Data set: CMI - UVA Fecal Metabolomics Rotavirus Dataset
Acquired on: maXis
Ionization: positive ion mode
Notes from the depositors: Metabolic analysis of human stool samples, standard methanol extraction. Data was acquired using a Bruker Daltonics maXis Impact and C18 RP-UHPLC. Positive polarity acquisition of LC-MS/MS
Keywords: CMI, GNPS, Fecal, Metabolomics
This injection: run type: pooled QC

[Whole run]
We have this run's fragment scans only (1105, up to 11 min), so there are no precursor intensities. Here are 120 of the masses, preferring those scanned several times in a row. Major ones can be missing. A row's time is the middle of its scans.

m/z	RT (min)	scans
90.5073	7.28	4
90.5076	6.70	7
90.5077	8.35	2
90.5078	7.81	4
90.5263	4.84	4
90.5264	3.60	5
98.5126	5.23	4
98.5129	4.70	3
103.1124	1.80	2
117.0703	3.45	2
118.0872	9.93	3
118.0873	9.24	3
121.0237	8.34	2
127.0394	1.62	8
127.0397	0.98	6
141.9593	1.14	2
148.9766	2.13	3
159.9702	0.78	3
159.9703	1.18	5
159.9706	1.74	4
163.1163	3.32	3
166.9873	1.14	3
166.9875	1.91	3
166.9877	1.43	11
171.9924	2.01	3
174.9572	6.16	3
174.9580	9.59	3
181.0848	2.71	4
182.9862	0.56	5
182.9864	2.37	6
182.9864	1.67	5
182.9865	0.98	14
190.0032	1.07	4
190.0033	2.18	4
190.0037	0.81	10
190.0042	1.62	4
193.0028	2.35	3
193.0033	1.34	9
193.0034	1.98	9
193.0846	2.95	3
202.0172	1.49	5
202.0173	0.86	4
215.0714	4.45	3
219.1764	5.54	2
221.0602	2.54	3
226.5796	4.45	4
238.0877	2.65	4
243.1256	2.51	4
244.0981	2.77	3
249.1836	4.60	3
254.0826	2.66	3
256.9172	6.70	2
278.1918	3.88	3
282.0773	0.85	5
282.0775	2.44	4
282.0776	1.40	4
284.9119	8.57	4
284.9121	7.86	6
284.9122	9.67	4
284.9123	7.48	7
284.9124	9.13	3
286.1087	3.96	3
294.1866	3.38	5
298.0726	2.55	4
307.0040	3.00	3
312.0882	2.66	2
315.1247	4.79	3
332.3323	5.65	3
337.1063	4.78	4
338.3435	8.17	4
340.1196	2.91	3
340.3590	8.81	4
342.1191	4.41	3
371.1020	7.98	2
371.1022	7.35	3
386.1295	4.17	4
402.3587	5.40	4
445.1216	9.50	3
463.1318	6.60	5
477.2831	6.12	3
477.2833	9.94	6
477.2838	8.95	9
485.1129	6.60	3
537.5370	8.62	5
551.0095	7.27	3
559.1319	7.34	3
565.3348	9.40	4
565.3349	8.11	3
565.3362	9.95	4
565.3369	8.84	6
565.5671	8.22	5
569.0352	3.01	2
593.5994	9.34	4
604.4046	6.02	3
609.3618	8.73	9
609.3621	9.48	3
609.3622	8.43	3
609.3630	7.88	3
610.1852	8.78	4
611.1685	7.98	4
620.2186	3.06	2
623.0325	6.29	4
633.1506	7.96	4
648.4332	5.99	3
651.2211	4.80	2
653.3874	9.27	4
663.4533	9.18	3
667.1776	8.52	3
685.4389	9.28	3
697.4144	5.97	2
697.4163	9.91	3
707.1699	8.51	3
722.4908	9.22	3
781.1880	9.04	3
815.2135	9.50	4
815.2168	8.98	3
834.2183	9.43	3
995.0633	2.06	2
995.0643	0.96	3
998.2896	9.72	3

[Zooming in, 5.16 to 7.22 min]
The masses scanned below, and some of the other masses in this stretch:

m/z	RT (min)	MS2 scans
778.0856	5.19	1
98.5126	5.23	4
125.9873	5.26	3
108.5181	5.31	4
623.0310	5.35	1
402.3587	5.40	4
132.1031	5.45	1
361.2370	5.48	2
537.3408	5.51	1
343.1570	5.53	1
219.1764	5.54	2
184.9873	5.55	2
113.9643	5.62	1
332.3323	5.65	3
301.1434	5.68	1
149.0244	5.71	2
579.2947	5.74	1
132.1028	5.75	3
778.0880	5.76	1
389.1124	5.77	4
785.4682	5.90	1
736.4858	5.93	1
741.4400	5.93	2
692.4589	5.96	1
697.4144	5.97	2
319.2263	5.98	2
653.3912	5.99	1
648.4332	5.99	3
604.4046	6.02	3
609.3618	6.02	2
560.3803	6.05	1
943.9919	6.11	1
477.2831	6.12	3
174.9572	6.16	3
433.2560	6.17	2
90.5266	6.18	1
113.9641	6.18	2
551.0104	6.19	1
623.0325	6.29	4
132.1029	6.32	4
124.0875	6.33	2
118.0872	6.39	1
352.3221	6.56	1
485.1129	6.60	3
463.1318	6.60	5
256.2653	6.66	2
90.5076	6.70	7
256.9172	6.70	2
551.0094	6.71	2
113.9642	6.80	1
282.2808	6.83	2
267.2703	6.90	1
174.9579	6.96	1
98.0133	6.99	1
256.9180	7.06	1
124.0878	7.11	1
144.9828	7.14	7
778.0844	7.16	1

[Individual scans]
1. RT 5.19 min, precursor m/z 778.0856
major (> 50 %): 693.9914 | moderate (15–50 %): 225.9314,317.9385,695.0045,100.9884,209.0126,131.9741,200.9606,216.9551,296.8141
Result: Unassigned.

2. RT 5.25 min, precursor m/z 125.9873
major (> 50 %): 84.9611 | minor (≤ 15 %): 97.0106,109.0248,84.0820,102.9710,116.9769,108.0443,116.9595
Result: Reads as inorganic or metal-containing ion. Confidence 0.80.

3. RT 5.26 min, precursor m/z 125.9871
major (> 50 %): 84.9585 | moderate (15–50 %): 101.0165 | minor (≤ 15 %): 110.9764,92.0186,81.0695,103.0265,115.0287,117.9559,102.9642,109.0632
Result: Reads as inorganic or metal-containing ion. A better scan would help confirm this. Confidence 0.78.

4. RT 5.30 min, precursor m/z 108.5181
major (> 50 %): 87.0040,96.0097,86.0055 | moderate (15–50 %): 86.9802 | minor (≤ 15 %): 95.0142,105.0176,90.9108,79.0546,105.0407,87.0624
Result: No confident match or formula.

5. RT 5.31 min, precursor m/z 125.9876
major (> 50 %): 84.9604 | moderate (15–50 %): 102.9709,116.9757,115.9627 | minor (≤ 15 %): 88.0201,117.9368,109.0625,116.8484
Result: Reads as inorganic or metal-containing ion. Confidence 0.80.

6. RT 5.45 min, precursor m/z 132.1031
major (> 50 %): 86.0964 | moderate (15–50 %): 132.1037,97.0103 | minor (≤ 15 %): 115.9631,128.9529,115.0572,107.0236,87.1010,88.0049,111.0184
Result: Tentatively Leucine, CC(C)CC(N)C(=O)O or a related isomer (C6H13NO2, [M+H]+). Confidence 0.51. Class: Carboxylic acids and derivatives.
Peaks: m/z 132.1037 C6H14NO2+ (precursor); m/z 86.0964 C5H12N+ (CH2O2 lost)

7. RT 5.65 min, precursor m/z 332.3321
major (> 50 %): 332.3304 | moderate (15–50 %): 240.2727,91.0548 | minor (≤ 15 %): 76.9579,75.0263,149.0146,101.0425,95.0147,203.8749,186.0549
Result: Ion formula probably C23H42N+.

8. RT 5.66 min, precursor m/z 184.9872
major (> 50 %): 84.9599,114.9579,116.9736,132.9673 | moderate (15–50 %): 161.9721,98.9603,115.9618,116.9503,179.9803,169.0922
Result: Reads as inorganic or metal-containing ion. Confidence 0.65.

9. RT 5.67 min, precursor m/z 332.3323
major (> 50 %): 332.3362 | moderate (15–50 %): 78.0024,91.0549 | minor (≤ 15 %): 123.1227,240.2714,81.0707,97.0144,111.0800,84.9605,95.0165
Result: Unassigned.

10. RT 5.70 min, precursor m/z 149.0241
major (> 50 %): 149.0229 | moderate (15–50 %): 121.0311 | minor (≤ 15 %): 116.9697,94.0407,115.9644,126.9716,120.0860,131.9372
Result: The ion is C8H5O3+. A better scan would help confirm this.

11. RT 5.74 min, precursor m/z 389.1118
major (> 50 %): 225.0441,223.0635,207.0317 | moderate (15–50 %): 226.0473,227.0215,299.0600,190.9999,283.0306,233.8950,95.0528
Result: Reads as siloxane background ion. Confidence 0.71.

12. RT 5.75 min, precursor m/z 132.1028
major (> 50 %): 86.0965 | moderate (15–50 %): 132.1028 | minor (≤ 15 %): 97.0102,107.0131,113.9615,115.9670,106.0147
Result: Tentatively Leucine, CC(C)CC(N)C(=O)O or a related isomer (C6H13NO2, [M+H]+). Confidence 0.51.
Peaks: m/z 132.1028 C6H14NO2+ (precursor); m/z 86.0965 C5H12N+ (CH2O2 lost)

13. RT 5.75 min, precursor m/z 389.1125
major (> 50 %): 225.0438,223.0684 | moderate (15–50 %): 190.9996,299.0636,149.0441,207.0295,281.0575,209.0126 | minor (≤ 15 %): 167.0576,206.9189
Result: Reads as siloxane background ion. Confidence 0.69.

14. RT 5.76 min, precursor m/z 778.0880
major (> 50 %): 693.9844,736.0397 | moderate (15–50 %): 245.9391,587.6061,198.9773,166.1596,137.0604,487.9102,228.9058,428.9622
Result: Neutral losses: C3H6 to 736.0397.

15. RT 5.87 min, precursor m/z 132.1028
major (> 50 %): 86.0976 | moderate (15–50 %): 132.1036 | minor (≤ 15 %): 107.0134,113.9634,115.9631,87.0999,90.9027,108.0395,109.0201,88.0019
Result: Tentatively Leucine, CC(C)CC(N)C(=O)O or a related isomer (C6H13NO2, [M+H]+). Confidence 0.50. Class: Carboxylic acids and derivatives.
Peaks: m/z 132.1036 C6H14NO2+ (precursor); m/z 86.0976 C5H12N+ (CH2O2 lost)

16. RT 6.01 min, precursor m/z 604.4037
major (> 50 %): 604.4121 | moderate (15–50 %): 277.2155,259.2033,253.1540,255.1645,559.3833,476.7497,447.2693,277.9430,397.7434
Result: Neutral losses: CH3NO to 559.3833.

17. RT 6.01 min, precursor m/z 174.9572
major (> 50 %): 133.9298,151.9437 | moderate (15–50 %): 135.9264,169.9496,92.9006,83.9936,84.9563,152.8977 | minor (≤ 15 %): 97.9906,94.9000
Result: Reads as inorganic or metal-containing ion. Confidence 0.80.

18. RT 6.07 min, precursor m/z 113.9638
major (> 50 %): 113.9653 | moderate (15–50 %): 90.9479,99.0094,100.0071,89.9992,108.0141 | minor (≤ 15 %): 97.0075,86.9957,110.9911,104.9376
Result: Reads as iron adduct ion (FeC2H4NO+). A better scan would help confirm this. Confidence 0.95.

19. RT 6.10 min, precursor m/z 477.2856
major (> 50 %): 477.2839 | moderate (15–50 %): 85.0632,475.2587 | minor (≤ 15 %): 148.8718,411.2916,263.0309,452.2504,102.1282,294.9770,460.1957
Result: No annotation.

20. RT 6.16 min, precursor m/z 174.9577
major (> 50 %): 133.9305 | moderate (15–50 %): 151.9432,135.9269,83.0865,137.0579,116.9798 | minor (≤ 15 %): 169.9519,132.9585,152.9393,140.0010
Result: Reads as inorganic or metal-containing ion. Confidence 0.80.

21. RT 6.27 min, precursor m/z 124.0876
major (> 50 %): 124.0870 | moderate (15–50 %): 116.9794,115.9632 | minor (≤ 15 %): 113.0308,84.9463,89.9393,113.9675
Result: Ion formula probably C6H10N3+. A better scan would help confirm this.

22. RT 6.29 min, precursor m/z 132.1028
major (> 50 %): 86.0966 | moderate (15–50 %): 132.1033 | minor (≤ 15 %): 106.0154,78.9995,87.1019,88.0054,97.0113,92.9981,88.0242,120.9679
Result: Ion C6H14NO2+, likely [M+H]+ of C6H13NO2; structure open. Confidence 0.93. Class: Carboxylic acids and derivatives. A better scan would help confirm this.
Peaks: m/z 132.1033 C6H14NO2+ (precursor); m/z 86.0966 C5H12N+ (CH2O2 lost)
Ranked candidates for C6H13NO2 [M+H]+: Leucine, CC(C)CC(N)C(=O)O, p=47%; Isoleucine, CCC(C)C(N)C(=O)O, p=6%; something else, p=47%

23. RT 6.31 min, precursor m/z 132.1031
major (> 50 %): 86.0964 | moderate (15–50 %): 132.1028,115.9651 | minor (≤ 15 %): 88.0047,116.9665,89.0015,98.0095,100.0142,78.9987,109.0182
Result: Tentatively Leucine, CC(C)CC(N)C(=O)O or a related isomer (C6H13NO2, [M+H]+). Confidence 0.53. Class: Carboxylic acids and derivatives. A better scan would help confirm this.
Peaks: m/z 132.1028 C6H14NO2+ (precursor); m/z 86.0964 C5H12N+ (CH2O2 lost)

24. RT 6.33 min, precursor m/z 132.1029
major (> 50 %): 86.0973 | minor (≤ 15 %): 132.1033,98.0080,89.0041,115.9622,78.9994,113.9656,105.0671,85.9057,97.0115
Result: Ion C6H14NO2+, likely [M+H]+ of C6H13NO2; structure open. A better scan would help confirm this. Confidence 0.93.
Peaks: m/z 132.1033 C6H14NO2+ (precursor); m/z 86.0973 C5H12N+ (CH2O2 lost)
Ranked candidates for C6H13NO2 [M+H]+: Leucine, CC(C)CC(N)C(=O)O, p=47%; Isoleucine, CCC(C)C(N)C(=O)O, p=6%; something else, p=47%

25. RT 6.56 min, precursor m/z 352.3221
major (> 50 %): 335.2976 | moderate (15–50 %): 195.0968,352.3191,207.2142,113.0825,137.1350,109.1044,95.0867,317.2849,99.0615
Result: Ion formula probably C22H42NO2+. Some main peaks are unassigned, so the spectrum may be mixed.

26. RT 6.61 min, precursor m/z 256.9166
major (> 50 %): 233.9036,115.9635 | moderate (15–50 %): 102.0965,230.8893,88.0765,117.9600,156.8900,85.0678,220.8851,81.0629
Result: No annotation.

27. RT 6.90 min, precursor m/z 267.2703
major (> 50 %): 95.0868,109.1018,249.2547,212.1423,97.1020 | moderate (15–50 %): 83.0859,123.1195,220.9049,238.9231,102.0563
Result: Ion formula probably C18H35O+. Some main peaks are unassigned, so the spectrum may be mixed.

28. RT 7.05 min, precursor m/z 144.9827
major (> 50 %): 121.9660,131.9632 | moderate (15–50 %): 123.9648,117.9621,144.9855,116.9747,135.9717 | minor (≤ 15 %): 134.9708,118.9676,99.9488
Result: Ion formula probably C5H2N2NaS+. Some main peaks are unassigned, so the spectrum may be mixed.

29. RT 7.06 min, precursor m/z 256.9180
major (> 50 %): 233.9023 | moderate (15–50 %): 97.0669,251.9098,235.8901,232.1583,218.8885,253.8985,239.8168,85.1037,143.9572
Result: Reads as inorganic or metal-containing ion. Confidence 0.65.

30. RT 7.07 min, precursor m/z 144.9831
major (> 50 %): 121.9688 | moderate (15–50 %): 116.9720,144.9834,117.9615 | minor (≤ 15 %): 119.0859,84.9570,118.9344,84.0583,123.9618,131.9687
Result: Reads as inorganic or metal-containing ion. Confidence 0.80.

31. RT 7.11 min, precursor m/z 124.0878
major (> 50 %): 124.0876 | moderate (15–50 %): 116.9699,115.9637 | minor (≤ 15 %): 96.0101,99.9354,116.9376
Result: Ion formula probably C6H10N3+. A better scan would help confirm this.

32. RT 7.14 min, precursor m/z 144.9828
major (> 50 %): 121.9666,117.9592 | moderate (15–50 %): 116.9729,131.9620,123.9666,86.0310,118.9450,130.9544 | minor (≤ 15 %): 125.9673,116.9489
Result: Reads as inorganic or metal-containing ion. A better scan would help confirm this. Confidence 0.78.

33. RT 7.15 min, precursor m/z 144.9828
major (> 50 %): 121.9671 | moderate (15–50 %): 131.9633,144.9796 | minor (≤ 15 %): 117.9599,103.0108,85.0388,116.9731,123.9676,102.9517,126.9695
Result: Reads as inorganic or metal-containing ion. Confidence 0.80.

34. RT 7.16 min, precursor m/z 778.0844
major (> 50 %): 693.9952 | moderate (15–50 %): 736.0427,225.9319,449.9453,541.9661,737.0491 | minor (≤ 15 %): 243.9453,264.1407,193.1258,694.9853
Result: Not annotated.

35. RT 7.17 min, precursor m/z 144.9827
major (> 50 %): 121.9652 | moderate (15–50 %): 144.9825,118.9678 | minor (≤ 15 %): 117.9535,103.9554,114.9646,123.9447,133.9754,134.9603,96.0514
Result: Reads as inorganic or metal-containing ion. Confidence 0.65.

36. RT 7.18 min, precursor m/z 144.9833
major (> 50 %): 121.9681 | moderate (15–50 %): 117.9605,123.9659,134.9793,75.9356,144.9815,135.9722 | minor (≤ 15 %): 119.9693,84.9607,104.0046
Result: Reads as inorganic or metal-containing ion. Confidence 0.80.

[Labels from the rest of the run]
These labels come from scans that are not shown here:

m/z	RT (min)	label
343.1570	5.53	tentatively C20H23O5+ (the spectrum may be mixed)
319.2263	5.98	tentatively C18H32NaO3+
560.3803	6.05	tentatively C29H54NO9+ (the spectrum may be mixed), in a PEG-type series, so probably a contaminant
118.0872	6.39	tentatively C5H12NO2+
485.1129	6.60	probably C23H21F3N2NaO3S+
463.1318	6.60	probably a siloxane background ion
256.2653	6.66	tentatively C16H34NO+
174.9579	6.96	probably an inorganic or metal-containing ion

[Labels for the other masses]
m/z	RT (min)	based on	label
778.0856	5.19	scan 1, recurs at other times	unlabelled (perhaps background, or a peak's tail)
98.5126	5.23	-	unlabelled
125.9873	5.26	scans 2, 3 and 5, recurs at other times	probably an inorganic or metal-containing ion (perhaps background, or a peak's tail)
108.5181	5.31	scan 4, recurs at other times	unlabelled (perhaps background, or a peak's tail)
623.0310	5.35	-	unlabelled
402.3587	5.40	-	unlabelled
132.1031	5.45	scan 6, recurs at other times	tentatively Leucine or an isomer, C6H13NO2 [M+H]+ (perhaps background, or a peak's tail)
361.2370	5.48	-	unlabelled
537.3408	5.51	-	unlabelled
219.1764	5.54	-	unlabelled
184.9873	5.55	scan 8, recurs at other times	probably an inorganic or metal-containing ion (perhaps background, or a peak's tail)
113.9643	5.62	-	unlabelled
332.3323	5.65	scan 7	tentatively C23H42N+
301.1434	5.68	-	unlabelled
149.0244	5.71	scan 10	probably C8H5O3+
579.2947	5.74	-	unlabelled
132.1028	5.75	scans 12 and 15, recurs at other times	tentatively Leucine or an isomer, C6H13NO2 [M+H]+ (perhaps background, or a peak's tail)
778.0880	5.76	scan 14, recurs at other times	unlabelled (perhaps background, or a peak's tail)
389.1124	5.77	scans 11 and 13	probably a siloxane background ion
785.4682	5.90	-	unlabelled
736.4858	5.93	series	probably an ethoxylated polymer, in a series with steps of C2H4O
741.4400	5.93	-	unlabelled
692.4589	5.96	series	probably an ethoxylated polymer, in a series with steps of C2H4O
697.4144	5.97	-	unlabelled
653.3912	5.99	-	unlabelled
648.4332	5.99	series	probably an ethoxylated polymer, in a series with steps of C2H4O
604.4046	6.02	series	probably an ethoxylated polymer, in a series with steps of C2H4O
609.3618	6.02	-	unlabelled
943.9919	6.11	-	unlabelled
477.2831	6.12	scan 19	unlabelled
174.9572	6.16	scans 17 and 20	probably an inorganic or metal-containing ion
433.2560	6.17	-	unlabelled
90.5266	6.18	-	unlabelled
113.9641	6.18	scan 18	probably an iron adduct ion
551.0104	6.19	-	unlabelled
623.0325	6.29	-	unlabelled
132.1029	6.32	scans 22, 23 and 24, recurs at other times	tentatively Leucine or an isomer, C6H13NO2 [M+H]+ (perhaps background, or a peak's tail)
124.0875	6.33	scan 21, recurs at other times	tentatively C6H10N3+ (perhaps background, or a peak's tail)
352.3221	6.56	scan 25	tentatively C22H42NO2+ (the spectrum may be mixed)
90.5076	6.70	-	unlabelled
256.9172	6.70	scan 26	unlabelled
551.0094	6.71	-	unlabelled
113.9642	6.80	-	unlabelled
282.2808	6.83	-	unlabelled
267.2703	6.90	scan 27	tentatively C18H35O+ (the spectrum may be mixed)
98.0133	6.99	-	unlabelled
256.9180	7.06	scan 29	probably an inorganic or metal-containing ion
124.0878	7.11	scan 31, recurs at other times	tentatively C6H10N3+ (perhaps background, or a peak's tail)
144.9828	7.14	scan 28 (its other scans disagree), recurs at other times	tentatively C5H2N2NaS+ (the spectrum may be mixed) (perhaps background, or a peak's tail)
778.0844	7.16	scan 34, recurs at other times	unlabelled (perhaps background, or a peak's tail)